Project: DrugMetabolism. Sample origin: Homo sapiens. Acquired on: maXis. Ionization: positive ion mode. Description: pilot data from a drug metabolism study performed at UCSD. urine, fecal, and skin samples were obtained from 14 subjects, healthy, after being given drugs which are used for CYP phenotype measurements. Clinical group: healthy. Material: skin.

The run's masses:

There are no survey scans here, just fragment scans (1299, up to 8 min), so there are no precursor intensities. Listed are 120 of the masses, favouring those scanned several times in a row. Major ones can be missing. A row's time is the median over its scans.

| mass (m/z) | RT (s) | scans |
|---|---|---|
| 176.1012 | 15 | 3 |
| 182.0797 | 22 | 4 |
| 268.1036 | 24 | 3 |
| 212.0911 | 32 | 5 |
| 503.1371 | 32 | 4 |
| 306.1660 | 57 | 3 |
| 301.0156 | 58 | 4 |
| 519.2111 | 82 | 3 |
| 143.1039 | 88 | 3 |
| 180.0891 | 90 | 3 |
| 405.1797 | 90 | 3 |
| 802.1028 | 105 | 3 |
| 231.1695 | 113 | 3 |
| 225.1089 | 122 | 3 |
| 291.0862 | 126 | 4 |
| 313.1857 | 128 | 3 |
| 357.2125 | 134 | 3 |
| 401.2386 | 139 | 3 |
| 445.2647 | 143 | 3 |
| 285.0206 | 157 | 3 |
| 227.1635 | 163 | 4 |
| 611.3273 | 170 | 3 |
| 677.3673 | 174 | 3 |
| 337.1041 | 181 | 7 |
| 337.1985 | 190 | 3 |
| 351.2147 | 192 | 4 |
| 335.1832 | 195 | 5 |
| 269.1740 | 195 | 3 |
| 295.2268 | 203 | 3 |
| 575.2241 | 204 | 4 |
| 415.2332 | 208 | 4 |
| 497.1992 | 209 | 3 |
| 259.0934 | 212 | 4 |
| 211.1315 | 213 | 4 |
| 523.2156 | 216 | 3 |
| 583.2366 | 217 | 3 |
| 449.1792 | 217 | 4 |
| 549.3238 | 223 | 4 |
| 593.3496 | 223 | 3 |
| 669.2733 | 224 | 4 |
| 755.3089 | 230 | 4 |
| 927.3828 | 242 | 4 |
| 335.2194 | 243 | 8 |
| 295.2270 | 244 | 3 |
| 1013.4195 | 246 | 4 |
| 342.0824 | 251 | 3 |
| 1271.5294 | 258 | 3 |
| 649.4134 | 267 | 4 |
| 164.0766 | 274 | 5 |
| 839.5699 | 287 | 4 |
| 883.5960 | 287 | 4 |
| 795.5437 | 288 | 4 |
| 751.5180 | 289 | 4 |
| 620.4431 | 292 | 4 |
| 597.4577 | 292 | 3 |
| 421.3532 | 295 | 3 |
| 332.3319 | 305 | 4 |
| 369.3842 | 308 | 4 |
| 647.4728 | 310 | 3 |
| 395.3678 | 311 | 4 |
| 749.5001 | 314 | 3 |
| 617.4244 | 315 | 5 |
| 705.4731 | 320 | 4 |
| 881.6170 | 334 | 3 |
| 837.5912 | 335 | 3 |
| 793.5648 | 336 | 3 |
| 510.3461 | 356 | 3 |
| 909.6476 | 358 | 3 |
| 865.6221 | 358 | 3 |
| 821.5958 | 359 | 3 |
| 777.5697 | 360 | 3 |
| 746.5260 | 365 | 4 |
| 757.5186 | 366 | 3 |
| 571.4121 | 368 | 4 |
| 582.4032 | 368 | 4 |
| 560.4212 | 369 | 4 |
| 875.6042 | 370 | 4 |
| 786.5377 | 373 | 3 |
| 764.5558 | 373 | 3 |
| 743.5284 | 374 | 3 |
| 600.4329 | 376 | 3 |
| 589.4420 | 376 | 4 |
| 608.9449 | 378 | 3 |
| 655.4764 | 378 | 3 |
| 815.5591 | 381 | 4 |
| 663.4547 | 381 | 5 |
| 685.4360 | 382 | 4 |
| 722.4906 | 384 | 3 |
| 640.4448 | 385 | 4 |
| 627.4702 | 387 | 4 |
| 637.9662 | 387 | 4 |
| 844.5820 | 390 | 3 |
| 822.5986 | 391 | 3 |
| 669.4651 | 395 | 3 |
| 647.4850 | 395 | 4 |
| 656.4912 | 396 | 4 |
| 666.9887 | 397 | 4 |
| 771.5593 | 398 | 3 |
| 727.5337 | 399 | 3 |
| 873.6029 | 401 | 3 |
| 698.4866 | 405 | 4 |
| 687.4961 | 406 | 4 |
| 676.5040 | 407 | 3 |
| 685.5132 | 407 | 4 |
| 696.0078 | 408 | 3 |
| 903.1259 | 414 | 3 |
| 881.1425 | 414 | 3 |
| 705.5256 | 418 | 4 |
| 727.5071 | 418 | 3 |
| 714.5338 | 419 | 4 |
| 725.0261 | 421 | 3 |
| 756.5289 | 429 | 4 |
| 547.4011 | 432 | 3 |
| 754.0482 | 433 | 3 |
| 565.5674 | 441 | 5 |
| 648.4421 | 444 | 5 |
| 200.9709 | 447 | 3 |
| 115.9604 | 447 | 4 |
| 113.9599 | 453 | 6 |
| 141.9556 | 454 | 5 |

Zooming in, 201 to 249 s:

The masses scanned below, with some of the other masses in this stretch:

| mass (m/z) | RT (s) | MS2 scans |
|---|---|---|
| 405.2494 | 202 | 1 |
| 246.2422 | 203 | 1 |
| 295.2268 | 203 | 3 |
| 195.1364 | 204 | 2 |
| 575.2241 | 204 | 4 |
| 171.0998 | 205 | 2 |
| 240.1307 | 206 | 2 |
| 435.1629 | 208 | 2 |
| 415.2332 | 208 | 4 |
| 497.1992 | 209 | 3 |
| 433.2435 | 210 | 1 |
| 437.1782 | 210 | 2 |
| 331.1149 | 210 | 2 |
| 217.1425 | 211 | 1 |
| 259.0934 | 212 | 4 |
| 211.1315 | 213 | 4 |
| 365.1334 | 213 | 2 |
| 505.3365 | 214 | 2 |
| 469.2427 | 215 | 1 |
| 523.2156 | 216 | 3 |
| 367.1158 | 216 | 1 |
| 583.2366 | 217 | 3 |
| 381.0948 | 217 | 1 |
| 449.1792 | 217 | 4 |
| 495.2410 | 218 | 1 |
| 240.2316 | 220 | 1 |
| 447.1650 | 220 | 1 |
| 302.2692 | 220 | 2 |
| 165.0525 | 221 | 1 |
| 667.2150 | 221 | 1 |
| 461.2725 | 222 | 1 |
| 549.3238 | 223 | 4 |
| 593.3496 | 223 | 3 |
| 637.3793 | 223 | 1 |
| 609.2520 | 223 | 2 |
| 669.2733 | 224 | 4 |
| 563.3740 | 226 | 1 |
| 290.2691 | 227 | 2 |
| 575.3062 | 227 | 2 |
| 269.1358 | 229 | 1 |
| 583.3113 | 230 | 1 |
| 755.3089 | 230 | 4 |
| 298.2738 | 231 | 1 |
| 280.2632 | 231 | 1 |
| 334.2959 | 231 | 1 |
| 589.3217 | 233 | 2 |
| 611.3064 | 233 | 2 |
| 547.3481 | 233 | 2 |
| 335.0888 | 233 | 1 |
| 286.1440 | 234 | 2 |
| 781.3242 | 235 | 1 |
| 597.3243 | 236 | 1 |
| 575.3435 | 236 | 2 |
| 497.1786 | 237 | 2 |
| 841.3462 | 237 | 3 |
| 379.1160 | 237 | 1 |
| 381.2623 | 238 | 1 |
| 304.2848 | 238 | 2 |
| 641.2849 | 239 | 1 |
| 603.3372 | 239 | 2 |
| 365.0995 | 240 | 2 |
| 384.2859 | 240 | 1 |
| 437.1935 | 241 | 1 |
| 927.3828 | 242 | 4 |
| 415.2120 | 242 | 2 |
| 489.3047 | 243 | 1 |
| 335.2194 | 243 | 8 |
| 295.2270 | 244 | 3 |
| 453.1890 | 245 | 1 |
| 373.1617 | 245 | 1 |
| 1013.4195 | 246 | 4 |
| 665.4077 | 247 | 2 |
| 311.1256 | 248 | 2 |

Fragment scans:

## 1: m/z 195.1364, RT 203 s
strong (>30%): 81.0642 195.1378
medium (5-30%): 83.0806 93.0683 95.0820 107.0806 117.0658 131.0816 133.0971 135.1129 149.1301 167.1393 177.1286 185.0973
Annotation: Ion formula C12H19O2+; adduct and structure open.

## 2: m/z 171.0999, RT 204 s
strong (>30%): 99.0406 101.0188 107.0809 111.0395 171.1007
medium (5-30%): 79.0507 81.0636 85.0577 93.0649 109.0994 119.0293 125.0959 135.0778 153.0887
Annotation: Ion formula C9H15O3+; adduct and structure open. A better scan would help confirm this. Much of the strong signal is not assigned to this ion.

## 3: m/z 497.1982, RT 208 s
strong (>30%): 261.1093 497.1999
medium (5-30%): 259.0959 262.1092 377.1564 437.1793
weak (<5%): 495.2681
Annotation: Ion formula probably C22H34NaO11+. A better scan would help confirm this.
Peak formulas, by exact mass: m/z 259.0959 C15H15O4+ | m/z 497.1999 C22H34NaO11+ (precursor)

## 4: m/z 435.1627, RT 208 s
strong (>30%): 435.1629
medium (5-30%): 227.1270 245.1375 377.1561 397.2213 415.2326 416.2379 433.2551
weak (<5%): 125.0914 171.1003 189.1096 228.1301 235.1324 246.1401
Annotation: Ion formula probably C20H28NaO9+. A better scan would help confirm this.
Peak formulas, by exact mass: m/z 171.1003 C9H15O3+ | m/z 189.1096 C9H17O4+ | m/z 227.1270 C12H19O4+ | m/z 235.1324 C14H19O3+ | m/z 435.1629 C20H28NaO9+ (precursor)

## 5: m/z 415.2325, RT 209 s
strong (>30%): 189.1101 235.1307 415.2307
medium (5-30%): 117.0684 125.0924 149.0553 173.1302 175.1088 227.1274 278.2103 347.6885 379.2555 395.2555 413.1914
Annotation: Ion formula C21H35O8+; adduct and structure open. A better scan would help confirm this.

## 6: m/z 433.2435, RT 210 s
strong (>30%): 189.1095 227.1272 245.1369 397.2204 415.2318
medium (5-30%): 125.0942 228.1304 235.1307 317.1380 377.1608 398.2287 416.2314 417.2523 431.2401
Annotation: Neutral losses: H2O to 415.2318, 2 H2O to 397.2204. Formula: undetermined. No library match.

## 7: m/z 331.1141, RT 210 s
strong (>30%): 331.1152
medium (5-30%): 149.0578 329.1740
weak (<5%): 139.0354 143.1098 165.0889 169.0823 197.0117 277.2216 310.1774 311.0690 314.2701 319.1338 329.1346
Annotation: Ion formula probably C18H19O6+. A better scan would help confirm this.

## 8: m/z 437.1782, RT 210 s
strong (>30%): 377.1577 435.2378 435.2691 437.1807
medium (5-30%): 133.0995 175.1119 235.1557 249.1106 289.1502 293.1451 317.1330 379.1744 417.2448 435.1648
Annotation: Ion formula probably C20H30NaO9+. A better scan would help confirm this.

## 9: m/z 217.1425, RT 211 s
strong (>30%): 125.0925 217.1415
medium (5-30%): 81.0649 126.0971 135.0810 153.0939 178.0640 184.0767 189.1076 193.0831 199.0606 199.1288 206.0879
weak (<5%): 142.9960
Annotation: Likely formula C11H20O4 ([M+H]+, ion C11H21O4+).

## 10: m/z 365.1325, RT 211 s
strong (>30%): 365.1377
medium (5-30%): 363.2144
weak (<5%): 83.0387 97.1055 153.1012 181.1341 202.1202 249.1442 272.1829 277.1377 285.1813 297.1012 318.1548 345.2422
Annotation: Ion formula C20H22NaO5+; adduct and structure open. Another ion of the same compound would help confirm this.

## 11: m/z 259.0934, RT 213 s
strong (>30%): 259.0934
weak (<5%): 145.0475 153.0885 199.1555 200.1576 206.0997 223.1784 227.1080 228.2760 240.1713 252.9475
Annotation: Ion formula probably C13H16NaO4+. A better scan would help confirm this.

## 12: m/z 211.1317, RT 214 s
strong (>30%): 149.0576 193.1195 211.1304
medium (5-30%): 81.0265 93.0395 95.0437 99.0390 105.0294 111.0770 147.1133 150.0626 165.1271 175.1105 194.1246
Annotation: Ion formula probably C12H19O3+.
Peak formulas, by exact mass: m/z 149.0576 C9H9O2+ | m/z 165.1271 C11H17O+ (CH2O2 lost) | m/z 175.1105 C12H15O+ (2 H2O lost) | m/z 193.1195 C12H17O2+ (H2O lost) | m/z 211.1304 C12H19O3+ (precursor)

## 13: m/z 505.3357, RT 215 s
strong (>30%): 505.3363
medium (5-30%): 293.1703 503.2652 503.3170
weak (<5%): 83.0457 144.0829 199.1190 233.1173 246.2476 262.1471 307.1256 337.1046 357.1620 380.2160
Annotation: Ion formula C24H50NaO9+; adduct and structure open. Another ion of the same compound would help confirm this.

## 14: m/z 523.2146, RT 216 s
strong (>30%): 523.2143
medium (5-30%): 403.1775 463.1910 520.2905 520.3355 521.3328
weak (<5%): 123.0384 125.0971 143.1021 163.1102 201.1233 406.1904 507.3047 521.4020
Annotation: Ion formula probably C24H36NaO11+.

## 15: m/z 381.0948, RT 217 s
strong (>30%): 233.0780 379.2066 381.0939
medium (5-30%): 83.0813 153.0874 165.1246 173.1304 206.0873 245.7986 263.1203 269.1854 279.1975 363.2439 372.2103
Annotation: Formula: undetermined. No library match.

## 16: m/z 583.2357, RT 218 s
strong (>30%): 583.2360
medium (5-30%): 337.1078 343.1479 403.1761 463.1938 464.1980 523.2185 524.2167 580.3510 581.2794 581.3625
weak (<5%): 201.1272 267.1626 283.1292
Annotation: Ion formula probably C26H40NaO13+. A better scan would help confirm this.
Peak formulas, by exact mass: m/z 201.1272 C14H17O+ | m/z 343.1479 C18H24NaO5+ | m/z 403.1761 C15H31O12+ (C11H9NaO lost) | m/z 523.2185 C26H35O11+ | m/z 583.2360 C26H40NaO13+ (precursor)

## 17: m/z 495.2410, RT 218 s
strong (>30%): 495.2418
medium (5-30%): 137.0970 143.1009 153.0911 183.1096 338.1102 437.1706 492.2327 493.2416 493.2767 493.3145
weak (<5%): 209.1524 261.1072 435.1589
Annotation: Ion formula probably C24H40NaO7S+. Another ion of the same compound would help confirm this.

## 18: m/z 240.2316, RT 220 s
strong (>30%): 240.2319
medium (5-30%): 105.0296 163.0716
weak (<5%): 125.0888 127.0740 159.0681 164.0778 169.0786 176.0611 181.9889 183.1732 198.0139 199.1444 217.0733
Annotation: Ion formula probably C15H30NO+. Possibly formed in the source.

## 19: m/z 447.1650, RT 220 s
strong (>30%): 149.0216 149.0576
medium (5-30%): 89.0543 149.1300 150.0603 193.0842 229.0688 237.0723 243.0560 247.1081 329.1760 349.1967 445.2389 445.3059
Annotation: Likely formula C23H26O9 ([M+H]+, ion C23H27O9+). Class: Benzene and substituted derivatives.
Peak formulas, by exact mass: m/z 149.0216 C8H5O3+ | m/z 149.0576 C9H9O2+ | m/z 193.0842 C11H13O3+ | m/z 229.0688 C10H13O6+ | m/z 237.0723 C12H13O5+ | m/z 247.1081 C18H15O+ | m/z 329.1760 C20H25O4+ (C3H2O5 lost)
Possible structures for C23H26O9 [M+H]+ (probability): 22% O=C(OCCOCCOC(=O)c1ccccc1C(=O)OCCOCCO)c1ccccc1 (in silico) | 78% something else

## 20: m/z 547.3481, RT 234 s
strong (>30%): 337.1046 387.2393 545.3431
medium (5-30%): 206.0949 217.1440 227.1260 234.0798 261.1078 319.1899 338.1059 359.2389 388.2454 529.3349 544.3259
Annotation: Ion formula probably C28H51O10+. A better scan would help confirm this.

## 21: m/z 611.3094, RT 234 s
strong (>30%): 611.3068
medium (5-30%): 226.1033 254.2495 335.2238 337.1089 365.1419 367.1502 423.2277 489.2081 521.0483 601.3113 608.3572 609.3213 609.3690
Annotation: Ion formula C29H48NaO12+; adduct and structure open. Another ion of the same compound would help confirm this.

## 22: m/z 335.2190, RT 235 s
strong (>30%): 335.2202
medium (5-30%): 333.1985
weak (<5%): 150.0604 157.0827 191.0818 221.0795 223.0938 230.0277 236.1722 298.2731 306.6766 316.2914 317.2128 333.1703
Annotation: Ion formula probably C18H32NaO4+. A better scan would help confirm this.

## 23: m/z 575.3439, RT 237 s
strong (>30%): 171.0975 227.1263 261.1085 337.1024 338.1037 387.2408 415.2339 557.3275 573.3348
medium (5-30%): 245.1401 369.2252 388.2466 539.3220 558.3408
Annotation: Likely formula C29H50O11 ([M+H]+, ion C29H51O11+).

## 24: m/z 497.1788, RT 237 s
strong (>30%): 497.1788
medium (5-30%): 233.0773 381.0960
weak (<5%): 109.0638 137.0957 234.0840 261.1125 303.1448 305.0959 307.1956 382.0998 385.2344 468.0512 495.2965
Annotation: Likely formula C25H30O9 ([M+Na]+, ion C25H30NaO9+). Class: Benzene and substituted derivatives.
Peak formulas, by exact mass: m/z 109.0638 C7H9O+ | m/z 137.0957 C9H13O+ | m/z 261.1125 C15H17O4+ | m/z 303.1448 C14H23O7+ (C11H7NaO2 lost) | m/z 305.0959 C14H18NaO6+ (C11H12O3 lost) | m/z 381.0960 C19H18NaO7+ (C6H12O2 lost) | m/z 497.1788 C25H30NaO9+ (precursor)

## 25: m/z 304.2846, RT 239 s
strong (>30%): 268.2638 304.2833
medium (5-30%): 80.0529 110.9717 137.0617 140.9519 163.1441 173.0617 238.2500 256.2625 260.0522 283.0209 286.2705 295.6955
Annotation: Ion formula probably C17H38NO3+.
Peak formulas, by exact mass: m/z 238.2500 C16H32N+ | m/z 256.2625 C16H34NO+ (CH4O2 lost) | m/z 268.2638 C17H34NO+ (2 H2O lost) | m/z 286.2705 C17H36NO2+ (H2O lost) | m/z 304.2833 C17H38NO3+ (precursor)

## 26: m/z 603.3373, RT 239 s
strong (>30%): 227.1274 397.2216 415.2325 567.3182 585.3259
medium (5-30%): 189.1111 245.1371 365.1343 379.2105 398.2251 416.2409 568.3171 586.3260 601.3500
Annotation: Ion formula probably C30H51O12+.
Peak formulas, by exact mass: m/z 189.1111 C9H17O4+ | m/z 227.1274 C12H19O4+ | m/z 245.1371 C12H21O5+ | m/z 379.2105 C21H31O6+ | m/z 397.2216 C21H33O7+ | m/z 415.2325 C21H35O8+ (C9H16O4 lost) | m/z 567.3182 C30H47O10+ (2 H2O lost) | m/z 585.3259 C30H49O11+ (H2O lost)

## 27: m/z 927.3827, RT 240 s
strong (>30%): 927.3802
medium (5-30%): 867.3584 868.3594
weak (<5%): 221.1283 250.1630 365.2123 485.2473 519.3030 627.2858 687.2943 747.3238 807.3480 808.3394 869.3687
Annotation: Neutral losses: C2H4O2 to 867.3584, C6H12O6 to 747.3238. Formula: undetermined. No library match.

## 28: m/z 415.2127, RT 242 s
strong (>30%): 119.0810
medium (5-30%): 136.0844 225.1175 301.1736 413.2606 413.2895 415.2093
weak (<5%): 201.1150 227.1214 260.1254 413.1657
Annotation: Ion formula probably C24H31O6+. Much of the strong signal is not assigned to this ion.

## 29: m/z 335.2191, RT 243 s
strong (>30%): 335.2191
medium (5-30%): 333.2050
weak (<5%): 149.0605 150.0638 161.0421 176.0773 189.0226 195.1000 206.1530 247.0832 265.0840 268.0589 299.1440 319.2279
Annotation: Ion formula probably C18H32NaO4+. A better scan would help confirm this.

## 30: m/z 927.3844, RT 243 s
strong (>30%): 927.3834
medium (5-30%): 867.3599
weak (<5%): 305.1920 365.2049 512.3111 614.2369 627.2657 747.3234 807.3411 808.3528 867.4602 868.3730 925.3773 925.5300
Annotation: Neutral losses: C2H4O2 to 867.3599, C6H12O6 to 747.3234. Formula: undetermined. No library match.

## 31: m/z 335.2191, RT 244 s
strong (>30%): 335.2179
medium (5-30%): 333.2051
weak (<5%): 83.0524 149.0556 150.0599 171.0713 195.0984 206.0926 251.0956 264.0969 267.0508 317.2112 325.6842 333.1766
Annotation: Ion formula probably C18H32NaO4+. A better scan would help confirm this.

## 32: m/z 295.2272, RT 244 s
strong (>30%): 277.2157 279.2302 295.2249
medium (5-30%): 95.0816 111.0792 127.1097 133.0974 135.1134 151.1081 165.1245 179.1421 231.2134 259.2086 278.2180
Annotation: Ion formula C18H31O3+; adduct and structure open.

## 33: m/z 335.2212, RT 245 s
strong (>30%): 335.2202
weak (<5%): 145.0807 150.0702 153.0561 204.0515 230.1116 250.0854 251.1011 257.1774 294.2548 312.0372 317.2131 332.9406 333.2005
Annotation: Ion formula probably C18H32NaO4+. A better scan would help confirm this.

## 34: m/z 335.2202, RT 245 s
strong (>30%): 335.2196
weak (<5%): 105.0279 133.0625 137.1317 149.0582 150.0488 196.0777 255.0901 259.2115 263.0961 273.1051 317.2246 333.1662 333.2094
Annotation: Ion formula probably C18H32NaO4+. A better scan would help confirm this.

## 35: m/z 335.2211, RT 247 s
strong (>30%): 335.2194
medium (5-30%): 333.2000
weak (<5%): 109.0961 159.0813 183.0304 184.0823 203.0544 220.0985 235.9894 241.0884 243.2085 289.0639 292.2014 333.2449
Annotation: Ion formula probably C18H32NaO4+. A better scan would help confirm this.

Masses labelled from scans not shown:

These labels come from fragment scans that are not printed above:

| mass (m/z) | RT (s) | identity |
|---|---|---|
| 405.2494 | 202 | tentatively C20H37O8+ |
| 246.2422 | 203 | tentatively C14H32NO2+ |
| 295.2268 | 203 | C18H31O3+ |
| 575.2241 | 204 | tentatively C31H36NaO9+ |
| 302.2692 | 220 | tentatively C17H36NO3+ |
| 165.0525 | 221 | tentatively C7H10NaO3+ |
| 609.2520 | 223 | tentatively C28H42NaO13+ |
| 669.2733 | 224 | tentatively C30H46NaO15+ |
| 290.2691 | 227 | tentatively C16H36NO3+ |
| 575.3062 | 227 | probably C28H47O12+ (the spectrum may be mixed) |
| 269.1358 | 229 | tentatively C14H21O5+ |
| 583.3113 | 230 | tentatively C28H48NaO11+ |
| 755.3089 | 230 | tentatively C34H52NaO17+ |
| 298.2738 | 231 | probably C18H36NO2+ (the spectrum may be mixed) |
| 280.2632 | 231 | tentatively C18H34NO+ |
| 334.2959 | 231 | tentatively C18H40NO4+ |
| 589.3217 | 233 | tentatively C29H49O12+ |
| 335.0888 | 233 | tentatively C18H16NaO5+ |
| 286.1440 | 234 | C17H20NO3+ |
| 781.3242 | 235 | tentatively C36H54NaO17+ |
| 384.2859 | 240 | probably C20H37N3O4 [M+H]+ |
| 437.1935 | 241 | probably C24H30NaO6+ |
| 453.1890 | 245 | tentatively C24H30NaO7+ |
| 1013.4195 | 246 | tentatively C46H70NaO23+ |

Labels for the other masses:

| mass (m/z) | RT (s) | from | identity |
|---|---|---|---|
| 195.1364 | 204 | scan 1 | probably C12H19O2+ |
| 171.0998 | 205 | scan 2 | probably C9H15O3+ (the spectrum may be mixed) |
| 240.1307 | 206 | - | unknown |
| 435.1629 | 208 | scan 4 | tentatively C20H28NaO9+ |
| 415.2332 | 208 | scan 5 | probably C21H35O8+ |
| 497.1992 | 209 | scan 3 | tentatively C22H34NaO11+ |
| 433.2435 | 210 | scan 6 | unknown |
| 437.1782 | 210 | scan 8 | tentatively C20H30NaO9+ |
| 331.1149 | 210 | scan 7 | tentatively C18H19O6+ |
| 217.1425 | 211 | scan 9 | probably C11H20O4 [M+H]+ |
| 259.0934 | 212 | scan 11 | tentatively C13H16NaO4+ |
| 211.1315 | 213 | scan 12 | tentatively C12H19O3+ |
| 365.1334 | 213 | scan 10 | probably C20H22NaO5+ |
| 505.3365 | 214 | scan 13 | probably C24H50NaO9+ |
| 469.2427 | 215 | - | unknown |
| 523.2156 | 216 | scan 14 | tentatively C24H36NaO11+ |
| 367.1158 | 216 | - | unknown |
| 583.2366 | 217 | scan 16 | tentatively C26H40NaO13+ |
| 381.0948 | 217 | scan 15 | unknown |
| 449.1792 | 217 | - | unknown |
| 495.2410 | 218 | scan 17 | tentatively C24H40NaO7S+ |
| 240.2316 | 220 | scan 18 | tentatively C15H30NO+ |
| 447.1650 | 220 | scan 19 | probably C23H26O9 [M+H]+ |
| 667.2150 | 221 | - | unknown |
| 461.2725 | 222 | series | likely an ethoxylated polymer, in a series 44.026 Da apart in neutral mass |
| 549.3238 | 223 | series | likely an ethoxylated polymer, in a series 44.026 Da apart in neutral mass |
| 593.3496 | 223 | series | likely an ethoxylated polymer, in a series 44.026 Da apart in neutral mass |
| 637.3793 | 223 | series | likely an ethoxylated polymer, in a series 44.026 Da apart in neutral mass |
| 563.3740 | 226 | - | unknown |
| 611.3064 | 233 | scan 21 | probably C29H48NaO12+ |
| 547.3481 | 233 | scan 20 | tentatively C28H51O10+ |
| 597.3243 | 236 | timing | probably [M+Na]+ of the molecule that gives 575.3435 (C29H50O11) |
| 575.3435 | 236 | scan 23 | probably C29H50O11 [M+H]+ |
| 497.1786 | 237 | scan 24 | probably C25H30O9 [M+Na]+ |
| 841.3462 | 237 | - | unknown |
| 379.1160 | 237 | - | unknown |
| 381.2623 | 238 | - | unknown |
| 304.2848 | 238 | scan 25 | tentatively C17H38NO3+ |
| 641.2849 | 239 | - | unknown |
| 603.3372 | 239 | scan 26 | tentatively C30H51O12+ |
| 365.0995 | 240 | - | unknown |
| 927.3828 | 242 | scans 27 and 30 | unknown |
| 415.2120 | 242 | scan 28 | tentatively C24H31O6+ (the spectrum may be mixed) |
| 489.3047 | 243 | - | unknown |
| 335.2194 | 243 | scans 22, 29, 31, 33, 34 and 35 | tentatively C18H32NaO4+ |
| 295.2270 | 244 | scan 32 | probably C18H31O3+ |
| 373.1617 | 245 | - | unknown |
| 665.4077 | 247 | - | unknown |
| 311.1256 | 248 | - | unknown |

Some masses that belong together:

- At 236 s, 2 masses probably come from one molecule, C29H50O11: 575.3435 [M+H]+ and 597.3243 [M+Na]+.